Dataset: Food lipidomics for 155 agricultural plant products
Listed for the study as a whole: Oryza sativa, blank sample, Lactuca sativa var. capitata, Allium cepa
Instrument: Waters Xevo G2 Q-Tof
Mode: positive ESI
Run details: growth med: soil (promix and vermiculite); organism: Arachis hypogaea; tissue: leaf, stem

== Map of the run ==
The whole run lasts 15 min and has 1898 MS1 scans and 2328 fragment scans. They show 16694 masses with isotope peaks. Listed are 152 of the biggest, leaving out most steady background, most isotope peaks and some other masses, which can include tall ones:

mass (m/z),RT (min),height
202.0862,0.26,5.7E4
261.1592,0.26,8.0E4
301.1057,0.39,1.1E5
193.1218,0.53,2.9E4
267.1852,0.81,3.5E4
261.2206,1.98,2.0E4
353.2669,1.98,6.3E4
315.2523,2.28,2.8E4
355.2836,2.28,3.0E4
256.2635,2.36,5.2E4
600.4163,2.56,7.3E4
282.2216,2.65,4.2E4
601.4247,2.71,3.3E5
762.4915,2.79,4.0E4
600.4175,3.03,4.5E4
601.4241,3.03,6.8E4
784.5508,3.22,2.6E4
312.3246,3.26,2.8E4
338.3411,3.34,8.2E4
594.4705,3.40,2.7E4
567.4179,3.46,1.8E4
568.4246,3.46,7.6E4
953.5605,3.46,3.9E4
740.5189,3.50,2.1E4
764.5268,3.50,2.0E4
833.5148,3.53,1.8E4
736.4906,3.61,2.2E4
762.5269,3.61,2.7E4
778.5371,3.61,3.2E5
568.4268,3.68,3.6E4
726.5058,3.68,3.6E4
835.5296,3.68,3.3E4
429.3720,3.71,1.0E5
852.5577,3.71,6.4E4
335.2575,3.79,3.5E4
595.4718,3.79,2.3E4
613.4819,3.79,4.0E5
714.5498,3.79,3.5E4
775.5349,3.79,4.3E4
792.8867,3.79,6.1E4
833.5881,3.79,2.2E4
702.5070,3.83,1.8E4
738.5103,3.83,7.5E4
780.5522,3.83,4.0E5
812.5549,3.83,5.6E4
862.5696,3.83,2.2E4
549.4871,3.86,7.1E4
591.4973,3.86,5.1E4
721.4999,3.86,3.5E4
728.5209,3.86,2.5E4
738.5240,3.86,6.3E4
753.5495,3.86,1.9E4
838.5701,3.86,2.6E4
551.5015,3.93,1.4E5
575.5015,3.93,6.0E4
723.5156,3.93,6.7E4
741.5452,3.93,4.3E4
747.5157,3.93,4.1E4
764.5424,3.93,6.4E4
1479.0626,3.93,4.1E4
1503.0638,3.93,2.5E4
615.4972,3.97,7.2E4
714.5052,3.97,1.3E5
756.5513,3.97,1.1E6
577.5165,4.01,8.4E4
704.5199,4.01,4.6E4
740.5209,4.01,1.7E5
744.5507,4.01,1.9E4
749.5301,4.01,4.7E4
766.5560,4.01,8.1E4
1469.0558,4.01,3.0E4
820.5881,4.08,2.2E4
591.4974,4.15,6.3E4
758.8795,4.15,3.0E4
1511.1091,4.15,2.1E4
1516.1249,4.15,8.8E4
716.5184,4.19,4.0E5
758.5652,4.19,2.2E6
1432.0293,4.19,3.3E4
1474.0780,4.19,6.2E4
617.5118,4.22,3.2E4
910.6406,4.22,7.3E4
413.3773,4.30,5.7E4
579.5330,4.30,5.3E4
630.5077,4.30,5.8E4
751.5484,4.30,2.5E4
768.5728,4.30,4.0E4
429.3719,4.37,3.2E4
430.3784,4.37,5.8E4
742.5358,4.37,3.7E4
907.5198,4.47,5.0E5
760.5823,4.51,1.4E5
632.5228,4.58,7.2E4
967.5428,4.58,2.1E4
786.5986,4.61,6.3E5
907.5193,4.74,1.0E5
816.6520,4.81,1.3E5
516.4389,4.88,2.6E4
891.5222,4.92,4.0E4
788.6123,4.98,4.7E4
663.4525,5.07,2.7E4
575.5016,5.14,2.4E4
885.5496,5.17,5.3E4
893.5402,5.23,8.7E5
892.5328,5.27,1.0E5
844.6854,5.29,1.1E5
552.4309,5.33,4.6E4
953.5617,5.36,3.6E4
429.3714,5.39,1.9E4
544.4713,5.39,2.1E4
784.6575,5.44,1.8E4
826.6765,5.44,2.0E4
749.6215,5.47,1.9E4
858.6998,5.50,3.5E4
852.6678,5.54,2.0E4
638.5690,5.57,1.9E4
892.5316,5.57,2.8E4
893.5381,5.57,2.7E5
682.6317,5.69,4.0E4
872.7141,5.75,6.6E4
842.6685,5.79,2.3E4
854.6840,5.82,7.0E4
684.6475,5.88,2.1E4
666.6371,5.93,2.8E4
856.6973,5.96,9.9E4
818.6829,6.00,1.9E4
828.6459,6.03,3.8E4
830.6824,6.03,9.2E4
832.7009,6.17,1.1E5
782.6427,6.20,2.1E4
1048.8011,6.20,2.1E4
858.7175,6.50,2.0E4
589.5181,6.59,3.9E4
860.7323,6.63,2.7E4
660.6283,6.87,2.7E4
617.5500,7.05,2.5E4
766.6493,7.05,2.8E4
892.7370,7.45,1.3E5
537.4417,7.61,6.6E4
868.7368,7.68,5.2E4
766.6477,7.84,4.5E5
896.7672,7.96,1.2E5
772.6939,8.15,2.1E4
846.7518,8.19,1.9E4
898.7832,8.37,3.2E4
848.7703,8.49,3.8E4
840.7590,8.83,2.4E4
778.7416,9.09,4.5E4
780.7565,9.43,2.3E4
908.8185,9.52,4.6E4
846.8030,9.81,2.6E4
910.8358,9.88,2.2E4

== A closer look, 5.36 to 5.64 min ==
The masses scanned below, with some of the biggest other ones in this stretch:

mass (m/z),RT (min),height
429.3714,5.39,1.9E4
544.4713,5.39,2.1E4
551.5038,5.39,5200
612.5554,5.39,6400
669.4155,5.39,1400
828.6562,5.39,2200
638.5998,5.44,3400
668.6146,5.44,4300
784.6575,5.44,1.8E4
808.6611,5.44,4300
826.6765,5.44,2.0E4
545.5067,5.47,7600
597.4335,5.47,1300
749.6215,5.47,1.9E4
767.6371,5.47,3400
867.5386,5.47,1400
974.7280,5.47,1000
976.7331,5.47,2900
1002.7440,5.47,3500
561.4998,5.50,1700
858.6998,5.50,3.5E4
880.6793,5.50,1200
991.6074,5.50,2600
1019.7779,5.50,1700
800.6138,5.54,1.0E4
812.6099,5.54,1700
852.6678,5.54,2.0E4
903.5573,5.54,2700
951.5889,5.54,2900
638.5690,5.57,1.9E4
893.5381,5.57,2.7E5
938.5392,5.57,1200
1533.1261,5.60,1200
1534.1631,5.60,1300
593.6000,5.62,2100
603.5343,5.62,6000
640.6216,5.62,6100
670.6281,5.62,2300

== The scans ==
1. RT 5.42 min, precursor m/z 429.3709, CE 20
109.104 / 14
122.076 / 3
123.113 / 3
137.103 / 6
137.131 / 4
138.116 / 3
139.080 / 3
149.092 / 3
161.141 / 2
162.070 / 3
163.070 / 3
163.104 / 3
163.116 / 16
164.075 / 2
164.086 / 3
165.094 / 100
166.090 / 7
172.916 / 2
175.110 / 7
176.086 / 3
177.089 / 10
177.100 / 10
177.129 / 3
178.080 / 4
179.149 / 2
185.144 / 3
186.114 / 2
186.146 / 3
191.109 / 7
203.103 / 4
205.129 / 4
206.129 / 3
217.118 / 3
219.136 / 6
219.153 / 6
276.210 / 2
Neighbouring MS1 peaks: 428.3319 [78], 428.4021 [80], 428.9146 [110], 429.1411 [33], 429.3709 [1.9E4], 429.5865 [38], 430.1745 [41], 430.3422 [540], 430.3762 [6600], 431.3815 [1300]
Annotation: Ion formula probably C29H49O2+. Some main peaks are unassigned, so the spectrum may be mixed.

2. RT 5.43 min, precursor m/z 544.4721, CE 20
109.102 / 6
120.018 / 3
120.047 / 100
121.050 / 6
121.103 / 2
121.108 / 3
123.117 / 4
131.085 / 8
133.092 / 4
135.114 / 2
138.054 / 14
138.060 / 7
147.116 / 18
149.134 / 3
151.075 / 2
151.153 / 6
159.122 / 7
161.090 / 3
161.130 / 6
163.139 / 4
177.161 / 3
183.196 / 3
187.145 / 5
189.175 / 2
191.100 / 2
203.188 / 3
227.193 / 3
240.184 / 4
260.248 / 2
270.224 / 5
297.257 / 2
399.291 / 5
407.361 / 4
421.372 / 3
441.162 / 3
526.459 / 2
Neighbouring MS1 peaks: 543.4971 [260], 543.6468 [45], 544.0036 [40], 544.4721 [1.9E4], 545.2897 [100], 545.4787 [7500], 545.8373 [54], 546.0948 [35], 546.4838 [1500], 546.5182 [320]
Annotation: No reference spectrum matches. Tentative formulas, best first: C32H66NO3S+, score 0.11. Low-mass fragments fit 109.102 C8H13+.

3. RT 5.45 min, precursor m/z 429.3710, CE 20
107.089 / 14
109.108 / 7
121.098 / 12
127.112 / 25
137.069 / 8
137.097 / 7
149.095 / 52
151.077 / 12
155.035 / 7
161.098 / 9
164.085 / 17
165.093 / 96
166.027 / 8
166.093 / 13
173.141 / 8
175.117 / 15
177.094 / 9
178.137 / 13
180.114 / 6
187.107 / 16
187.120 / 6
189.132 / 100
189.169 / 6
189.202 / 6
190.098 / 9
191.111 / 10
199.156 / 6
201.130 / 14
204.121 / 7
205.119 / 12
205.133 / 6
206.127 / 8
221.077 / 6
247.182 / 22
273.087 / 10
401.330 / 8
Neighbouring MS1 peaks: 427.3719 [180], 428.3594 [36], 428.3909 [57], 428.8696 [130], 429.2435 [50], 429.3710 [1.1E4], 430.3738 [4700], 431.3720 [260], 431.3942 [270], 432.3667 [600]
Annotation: Ion formula probably C29H49O2+. Some main peaks are unassigned, so the spectrum may be mixed.

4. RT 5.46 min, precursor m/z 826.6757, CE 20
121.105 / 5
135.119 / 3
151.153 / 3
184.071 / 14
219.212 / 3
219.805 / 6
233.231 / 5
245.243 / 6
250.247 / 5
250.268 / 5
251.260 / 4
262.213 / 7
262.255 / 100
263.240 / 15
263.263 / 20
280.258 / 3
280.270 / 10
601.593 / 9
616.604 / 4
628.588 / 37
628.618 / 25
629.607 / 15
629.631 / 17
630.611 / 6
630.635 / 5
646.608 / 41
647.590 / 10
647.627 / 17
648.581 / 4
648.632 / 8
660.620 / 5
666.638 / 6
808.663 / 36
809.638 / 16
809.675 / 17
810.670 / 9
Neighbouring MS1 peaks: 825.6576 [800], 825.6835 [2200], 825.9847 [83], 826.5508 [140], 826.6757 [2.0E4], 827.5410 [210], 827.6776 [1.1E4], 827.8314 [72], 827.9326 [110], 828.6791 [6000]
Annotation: Likely the lipid HexCer 42:2;O3 (C48H91NO9, [M+H]+). This scan alone may not settle the call.
Peak assignments: 262.255 C18H32N+; 263.240 C18H31O+; 601.593 C41H77O2+; 616.604 C41H78NO2+; 628.588 C38H78NO5+; 646.608 C42H80NO3+; 647.590 C42H79O4+; 647.627 C43H83O3+; 648.581 C37H78NO7+; 666.638 C42H84NO4+; 808.663 C48H90NO8+

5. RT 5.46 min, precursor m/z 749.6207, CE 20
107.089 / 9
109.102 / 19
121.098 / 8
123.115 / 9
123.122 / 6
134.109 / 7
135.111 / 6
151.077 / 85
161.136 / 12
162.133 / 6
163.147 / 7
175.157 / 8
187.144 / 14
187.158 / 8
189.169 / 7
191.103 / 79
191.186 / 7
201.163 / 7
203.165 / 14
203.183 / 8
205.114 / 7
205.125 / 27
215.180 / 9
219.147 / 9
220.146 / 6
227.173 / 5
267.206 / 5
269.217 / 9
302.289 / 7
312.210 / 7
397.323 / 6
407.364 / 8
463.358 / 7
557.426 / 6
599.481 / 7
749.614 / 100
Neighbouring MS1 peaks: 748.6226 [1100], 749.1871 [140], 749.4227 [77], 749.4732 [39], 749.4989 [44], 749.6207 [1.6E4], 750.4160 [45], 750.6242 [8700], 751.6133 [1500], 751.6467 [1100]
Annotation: Ion formula probably C53H81O2+. This scan alone may not settle the call.

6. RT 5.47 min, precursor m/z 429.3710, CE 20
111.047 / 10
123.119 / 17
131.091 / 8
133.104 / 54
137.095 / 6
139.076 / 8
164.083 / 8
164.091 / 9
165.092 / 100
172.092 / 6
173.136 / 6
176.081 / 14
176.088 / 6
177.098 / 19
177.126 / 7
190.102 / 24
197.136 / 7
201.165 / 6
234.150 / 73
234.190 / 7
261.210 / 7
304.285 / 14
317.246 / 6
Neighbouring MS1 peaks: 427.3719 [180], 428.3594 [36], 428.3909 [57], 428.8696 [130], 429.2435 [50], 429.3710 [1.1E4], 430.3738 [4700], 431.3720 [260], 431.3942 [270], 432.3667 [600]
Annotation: Ion formula probably C29H49O2+. This scan alone may not settle the call. Some main peaks are unassigned, so the spectrum may be mixed.

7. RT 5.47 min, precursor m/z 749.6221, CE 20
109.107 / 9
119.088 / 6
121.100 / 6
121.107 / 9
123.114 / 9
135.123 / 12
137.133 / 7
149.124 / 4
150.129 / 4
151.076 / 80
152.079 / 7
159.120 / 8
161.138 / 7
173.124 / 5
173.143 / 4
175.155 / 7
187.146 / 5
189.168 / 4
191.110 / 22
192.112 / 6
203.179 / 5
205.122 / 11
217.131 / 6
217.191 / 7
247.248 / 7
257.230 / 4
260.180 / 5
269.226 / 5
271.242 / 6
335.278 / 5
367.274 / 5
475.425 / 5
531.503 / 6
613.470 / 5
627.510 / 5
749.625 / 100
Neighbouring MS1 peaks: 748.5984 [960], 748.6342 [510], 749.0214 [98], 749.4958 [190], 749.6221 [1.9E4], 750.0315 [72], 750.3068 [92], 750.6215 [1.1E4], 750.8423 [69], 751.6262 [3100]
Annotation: Ion formula probably C53H81O2+. This scan alone may not settle the call.
Candidates for C53H80O2 [M+H]+, with the chance of each: Plastoquinone, CC(C)=CCCC(C)=CCCC(C)=CCCC(C)=CCCC(C)=CCCC(C)=CCCC(C)=CCCC(C)=CCCC(C)=CCC1=CC(=O)C(C)=C(C)C1=O (0.31); CC(C)=CCCC(C)=CCCC(C)=CCCC(C)=CCCC(C)=CCCC=C(C)CCC(C)=CCCC(C)=CCCC(C)=CCC1=CC(=O)C(C)=C(C)C1=O (0.07); not listed (0.62)
Peak assignments: 137.133 C10H17+; 151.076 C9H11O2+; 203.179 C15H23+; 205.122 C13H17O2+; 269.226 C20H29+; 271.242 C20H31+; 475.425 C35H55+; 627.510 C44H67O2+; 749.625 C53H81O2+ (precursor)

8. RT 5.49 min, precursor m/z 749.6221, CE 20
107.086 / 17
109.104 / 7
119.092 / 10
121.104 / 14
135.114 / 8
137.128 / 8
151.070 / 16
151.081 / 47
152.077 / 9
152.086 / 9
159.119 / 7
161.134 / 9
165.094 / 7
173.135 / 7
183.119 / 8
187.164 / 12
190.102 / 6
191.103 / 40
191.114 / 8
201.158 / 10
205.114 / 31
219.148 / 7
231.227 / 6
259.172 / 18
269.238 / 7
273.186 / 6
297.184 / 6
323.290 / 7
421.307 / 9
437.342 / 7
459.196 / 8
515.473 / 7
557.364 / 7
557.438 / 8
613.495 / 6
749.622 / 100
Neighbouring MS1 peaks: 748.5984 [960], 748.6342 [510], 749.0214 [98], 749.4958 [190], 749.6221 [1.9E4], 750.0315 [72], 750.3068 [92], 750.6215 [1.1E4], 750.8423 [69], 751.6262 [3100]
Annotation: Ion formula probably C53H81O2+. This scan alone may not settle the call. Some main peaks are unassigned, so the spectrum may be mixed.

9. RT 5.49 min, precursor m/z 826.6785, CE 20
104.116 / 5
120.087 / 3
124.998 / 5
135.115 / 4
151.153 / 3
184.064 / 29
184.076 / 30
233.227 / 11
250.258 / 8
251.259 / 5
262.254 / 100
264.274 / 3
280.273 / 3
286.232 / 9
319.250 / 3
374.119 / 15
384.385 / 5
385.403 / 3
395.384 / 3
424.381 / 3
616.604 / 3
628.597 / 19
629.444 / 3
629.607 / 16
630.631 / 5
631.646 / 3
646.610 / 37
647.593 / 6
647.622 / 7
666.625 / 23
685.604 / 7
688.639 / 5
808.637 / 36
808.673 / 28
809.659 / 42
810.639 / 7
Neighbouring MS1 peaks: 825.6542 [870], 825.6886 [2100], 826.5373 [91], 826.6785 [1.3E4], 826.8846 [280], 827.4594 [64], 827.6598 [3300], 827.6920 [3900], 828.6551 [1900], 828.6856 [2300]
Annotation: Likely the lipid HexCer 42:2;O3 (C48H91NO9, [M+H]+).
Peak assignments: 184.076 C12H10NO+; 233.227 C17H29+; 262.254 C18H32N+; 384.385 C24H50NO2+; 646.610 C42H80NO3+; 647.593 C42H79O4+; 666.625 C45H80NO2+; 685.604 C41H81O7+; 688.639 C41H86NO6+; 808.673 C48H90NO8+; 809.659 C48H89O9+; 810.639 C47H88NO9+

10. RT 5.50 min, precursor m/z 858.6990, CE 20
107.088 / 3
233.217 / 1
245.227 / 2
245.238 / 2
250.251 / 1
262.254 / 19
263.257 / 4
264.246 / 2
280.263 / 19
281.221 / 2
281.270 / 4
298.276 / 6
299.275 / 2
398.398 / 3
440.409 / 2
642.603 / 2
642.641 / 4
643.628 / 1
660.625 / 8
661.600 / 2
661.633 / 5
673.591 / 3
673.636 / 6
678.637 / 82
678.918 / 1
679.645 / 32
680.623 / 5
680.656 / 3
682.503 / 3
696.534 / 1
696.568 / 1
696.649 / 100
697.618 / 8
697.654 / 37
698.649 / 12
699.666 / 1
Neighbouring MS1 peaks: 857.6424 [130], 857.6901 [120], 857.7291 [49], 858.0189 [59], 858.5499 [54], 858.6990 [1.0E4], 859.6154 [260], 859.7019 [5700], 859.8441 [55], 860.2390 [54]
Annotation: C49H96NO10+; most likely C49H95NO10 as [M+H]+. No structure assigned. Class: Sphingolipids.
Peak assignments: 262.254 C18H32N+; 280.263 C18H34NO+; 298.276 C18H36NO2+; 642.641 C40H84NO4+; 660.625 C43H82NO3+; 661.633 C47H81O+; 673.636 C41H85O6+; 678.637 C43H84NO4+; 679.645 C47H83O2+; 680.623 C42H82NO5+; 696.649 C43H86NO5+; 697.618 C46H81O4+; 698.649 C46H84NO3+

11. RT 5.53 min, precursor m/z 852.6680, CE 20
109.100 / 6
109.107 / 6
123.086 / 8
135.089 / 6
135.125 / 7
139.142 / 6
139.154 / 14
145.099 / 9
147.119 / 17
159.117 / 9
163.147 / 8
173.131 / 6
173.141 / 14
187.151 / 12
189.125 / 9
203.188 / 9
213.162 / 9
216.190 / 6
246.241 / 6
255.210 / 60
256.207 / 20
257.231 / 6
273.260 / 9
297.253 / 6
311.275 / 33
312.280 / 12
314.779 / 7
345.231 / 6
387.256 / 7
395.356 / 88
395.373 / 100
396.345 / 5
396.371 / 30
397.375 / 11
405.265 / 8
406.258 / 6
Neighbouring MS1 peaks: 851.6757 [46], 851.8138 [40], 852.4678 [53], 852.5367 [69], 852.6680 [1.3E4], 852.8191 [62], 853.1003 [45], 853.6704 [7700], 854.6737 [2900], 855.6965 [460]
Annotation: The ion is C53H90NO7+. This scan alone may not settle the call.
Peak assignments: 109.100 C8H13+; 147.119 C11H15+; 159.117 C12H15+; 163.147 C12H19+; 173.131 C13H17+; 213.162 C16H21+; 246.241 C14H32NO2+; 255.210 C19H27+; 256.207 C18H26N+; 273.260 C20H33+; 311.275 C23H35+; 396.345 C24H46NO3+; 405.265 C24H37O5+

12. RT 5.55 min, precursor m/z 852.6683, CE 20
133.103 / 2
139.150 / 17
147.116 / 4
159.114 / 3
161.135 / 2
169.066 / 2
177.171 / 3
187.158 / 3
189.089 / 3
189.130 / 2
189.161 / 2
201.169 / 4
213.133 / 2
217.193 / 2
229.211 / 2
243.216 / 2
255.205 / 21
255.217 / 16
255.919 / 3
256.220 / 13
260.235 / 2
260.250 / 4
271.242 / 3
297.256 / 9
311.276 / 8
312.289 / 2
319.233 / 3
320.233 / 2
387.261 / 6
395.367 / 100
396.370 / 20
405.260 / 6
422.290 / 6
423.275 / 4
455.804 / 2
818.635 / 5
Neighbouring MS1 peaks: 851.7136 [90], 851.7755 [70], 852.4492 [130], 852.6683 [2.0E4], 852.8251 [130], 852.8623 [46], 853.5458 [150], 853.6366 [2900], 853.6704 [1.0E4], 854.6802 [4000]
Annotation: Likely 18:3-Glc-Stigmasterol, CCC=CCC=CCC=CCCCCCCCC(=O)OCC1OC(OC2CCC3(C)C(=CCC4C3CCC3(C)C(C(C)C=CC(CC)C(C)C)CCC43)C2)C(O)C(O)C1O or a close isomer (C53H86O7, [M+NH4]+). Class: Steroids and steroid derivatives.
Peak assignments: 139.150 C10H19+; 147.116 C11H15+; 297.256 C22H33+; 311.276 C23H35+; 395.367 C29H47+; 422.290 C24H40NO5+; 423.275 C24H39O6+; 818.635 C52H84NO6+

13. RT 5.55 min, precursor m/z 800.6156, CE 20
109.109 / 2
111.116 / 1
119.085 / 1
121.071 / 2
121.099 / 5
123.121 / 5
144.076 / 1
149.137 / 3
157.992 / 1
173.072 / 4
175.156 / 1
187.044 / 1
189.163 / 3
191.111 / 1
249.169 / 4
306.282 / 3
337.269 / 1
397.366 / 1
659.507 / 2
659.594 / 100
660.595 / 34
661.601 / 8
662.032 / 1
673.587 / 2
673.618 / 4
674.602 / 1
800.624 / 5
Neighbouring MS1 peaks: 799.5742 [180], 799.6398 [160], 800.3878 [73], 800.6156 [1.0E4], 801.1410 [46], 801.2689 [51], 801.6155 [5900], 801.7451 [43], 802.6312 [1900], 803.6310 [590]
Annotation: [M+H]+ of PE 40:2, C45H86NO8P (rule-based lipid annotation).
Peak assignments: 249.169 C12H25O5+; 659.594 C43H79O4+; 673.618 C44H81O4+; 800.624 C45H87NO8P+ (precursor)

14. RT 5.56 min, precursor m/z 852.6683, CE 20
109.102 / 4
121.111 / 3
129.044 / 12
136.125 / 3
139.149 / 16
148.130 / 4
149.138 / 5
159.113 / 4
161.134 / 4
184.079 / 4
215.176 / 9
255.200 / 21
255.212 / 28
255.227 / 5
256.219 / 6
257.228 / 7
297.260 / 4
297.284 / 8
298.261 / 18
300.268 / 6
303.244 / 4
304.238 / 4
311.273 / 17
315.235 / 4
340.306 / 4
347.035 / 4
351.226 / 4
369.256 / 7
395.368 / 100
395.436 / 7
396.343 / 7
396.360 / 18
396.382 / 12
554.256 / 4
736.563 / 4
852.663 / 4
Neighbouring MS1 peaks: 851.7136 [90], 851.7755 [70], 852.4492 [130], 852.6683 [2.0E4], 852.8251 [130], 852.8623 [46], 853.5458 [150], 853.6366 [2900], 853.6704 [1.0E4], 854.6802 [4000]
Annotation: Ion formula probably C53H90NO7+. Class: Steroids and steroid derivatives.
Peak assignments: 109.102 C8H13+; 139.149 C10H19+; 161.134 C12H17+; 255.212 C19H27+; 257.228 C19H29+; 297.260 C22H33+; 311.273 C23H35+; 369.256 C28H33+; 395.368 C29H47+; 396.343 C24H46NO3+; 396.382 C25H50NO2+; 852.663 C53H90NO7+ (precursor)

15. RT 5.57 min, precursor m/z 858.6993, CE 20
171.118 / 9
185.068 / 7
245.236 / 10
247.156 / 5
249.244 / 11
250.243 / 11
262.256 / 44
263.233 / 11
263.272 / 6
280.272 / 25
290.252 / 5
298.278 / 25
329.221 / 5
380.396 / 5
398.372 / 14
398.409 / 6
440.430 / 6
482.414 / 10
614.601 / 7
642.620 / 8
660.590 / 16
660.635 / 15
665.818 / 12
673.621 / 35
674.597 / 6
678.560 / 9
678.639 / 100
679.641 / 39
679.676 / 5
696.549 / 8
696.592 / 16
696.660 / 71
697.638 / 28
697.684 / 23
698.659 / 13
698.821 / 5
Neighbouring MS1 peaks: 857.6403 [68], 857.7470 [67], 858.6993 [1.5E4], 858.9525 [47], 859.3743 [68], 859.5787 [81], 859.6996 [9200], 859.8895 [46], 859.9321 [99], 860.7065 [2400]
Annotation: A weak lead: HexCer 43:1;O4, C49H95NO10, [M+H]+.
Peak assignments: 171.118 C13H15+; 247.156 C12H23O5+; 262.256 C18H32N+; 263.272 C19H35+; 440.430 C31H54N+; 660.635 C43H82NO3+; 674.597 C39H80NO7+; 678.639 C43H84NO4+; 679.676 C48H87O+; 696.660 C47H86NO2+; 697.638 C43H85O6+; 697.684 C48H89O2+

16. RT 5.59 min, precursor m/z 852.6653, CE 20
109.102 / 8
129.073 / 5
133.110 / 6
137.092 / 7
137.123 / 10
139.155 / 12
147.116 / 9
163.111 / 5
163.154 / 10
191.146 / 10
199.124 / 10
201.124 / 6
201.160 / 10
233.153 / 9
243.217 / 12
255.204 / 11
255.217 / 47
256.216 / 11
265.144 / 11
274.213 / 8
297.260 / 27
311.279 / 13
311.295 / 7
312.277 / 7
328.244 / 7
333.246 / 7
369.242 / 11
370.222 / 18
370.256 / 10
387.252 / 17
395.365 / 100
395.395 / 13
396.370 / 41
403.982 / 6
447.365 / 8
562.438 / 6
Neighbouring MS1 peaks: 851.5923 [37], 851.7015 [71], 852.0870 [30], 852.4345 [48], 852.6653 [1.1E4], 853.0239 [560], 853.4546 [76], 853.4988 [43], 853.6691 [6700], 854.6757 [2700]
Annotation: Ion formula probably C53H90NO7+.
Peak assignments: 109.102 C8H13+; 147.116 C11H15+; 163.111 C11H15O+; 233.153 C15H21O2+; 265.144 C15H21O4+; 297.260 C22H33+; 311.295 C20H39O2+; 369.242 C24H33O3+; 370.222 C19H32NO6+; 387.252 C24H35O4+; 395.365 C29H47+

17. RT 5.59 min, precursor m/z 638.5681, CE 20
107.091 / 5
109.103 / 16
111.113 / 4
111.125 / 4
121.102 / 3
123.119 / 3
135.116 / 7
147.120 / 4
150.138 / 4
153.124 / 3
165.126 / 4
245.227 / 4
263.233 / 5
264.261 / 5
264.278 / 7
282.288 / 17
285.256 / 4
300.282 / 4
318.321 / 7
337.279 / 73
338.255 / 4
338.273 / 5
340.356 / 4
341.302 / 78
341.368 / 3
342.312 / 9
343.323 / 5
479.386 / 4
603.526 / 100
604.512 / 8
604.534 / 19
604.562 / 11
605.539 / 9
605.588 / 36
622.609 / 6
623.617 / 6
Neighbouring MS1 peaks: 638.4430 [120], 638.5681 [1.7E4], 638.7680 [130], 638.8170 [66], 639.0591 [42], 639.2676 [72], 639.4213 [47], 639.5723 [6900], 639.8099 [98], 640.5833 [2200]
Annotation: The ion is C39H76NO5+. Class: Glycerolipids.
Peak assignments: 109.103 C8H13+; 135.116 C10H15+; 165.126 C11H17O+; 245.227 C18H29+; 341.302 C21H41O3+; 343.323 C21H43O3+; 604.534 C38H70NO4+

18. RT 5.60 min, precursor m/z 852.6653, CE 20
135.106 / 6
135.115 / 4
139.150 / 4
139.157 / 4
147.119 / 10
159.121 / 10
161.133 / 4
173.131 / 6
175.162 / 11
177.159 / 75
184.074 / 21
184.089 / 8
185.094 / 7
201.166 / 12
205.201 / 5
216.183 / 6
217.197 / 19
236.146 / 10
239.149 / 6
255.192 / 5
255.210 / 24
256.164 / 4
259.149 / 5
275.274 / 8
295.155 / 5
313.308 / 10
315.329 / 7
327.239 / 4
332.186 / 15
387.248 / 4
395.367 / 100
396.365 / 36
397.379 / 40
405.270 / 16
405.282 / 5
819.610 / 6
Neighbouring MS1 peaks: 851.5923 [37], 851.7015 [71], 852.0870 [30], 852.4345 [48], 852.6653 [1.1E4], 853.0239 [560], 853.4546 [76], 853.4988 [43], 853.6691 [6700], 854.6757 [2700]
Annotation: Ion formula probably C53H90NO7+.
Peak assignments: 135.115 C10H15+; 173.131 C13H17+; 201.166 C15H21+; 217.197 C16H25+; 239.149 C10H23O6+; 255.210 C19H27+; 259.149 C20H19+; 275.274 C20H35+; 295.155 C16H23O5+; 313.308 C20H41O2+; 315.329 C20H43O2+; 332.186 C19H26NO4+; 395.367 C29H47+; 396.365 C28H46N+; 397.379 C29H49+

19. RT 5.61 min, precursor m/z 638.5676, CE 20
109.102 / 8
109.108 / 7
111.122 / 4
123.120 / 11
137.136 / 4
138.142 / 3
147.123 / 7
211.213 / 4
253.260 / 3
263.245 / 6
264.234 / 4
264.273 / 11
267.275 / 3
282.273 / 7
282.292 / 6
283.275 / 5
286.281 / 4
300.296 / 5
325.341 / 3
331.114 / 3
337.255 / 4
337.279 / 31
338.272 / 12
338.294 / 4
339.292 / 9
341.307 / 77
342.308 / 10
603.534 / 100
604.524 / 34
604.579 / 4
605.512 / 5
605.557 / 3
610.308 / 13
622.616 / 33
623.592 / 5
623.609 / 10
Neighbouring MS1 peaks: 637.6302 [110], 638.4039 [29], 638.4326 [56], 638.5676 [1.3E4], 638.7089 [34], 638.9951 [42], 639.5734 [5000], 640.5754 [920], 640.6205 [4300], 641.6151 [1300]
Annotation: Ion formula probably C39H76NO5+. Class: Glycerolipids.
Peak assignments: 109.102 C8H13+; 338.272 C20H36NO3+; 341.307 C21H41O3+; 603.534 C39H71O4+; 604.524 C38H70NO4+

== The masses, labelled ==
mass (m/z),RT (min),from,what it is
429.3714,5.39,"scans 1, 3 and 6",tentatively C29H49O2+ (the spectrum may be mixed)
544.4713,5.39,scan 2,unlabelled
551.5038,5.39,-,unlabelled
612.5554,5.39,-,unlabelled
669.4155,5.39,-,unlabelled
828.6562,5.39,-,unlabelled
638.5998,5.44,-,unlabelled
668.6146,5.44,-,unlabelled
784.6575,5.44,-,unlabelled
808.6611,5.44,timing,probably [M+H-H2O]+ of the molecule that gives 826.6765 (likely HexCer 42:2;O3)
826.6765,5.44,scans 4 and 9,"likely HexCer 42:2;O3, C48H91NO9 [M+H]+"
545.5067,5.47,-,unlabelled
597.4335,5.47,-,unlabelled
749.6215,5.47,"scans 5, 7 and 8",tentatively C53H81O2+
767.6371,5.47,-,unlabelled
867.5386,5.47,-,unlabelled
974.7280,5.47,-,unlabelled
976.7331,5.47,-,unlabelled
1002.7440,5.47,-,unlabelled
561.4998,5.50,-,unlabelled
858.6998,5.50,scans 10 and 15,"tentatively HexCer 43:1;O4, C49H95NO10 [M+H]+"
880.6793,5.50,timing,probably [M+Na]+ of the molecule that gives 858.6998 (tentatively HexCer 43:1;O4)
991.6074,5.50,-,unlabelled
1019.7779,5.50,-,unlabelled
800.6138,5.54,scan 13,"PE 40:2, C45H86NO8P [M+H]+"
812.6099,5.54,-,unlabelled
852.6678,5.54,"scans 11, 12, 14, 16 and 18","likely 18:3-Glc-Stigmasterol or an isomer, C53H86O7 [M+NH4]+"
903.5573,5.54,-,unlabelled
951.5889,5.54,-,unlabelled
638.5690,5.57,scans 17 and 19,C39H76NO5+
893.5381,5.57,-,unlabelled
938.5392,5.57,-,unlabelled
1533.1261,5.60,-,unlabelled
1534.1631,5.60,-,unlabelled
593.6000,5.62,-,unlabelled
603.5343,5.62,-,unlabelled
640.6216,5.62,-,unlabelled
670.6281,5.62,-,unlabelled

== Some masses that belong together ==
- At 5.44 min, 2 masses probably come from one molecule, likely HexCer 42:2;O3 (C48H91NO9): 826.6765 [M+H]+ and 808.6611 [M+H-H2O]+.
- At 5.50 min, 2 masses probably come from one molecule, tentatively HexCer 43:1;O4 (C49H95NO10): 858.6998 [M+H]+ and 880.6793 [M+Na]+.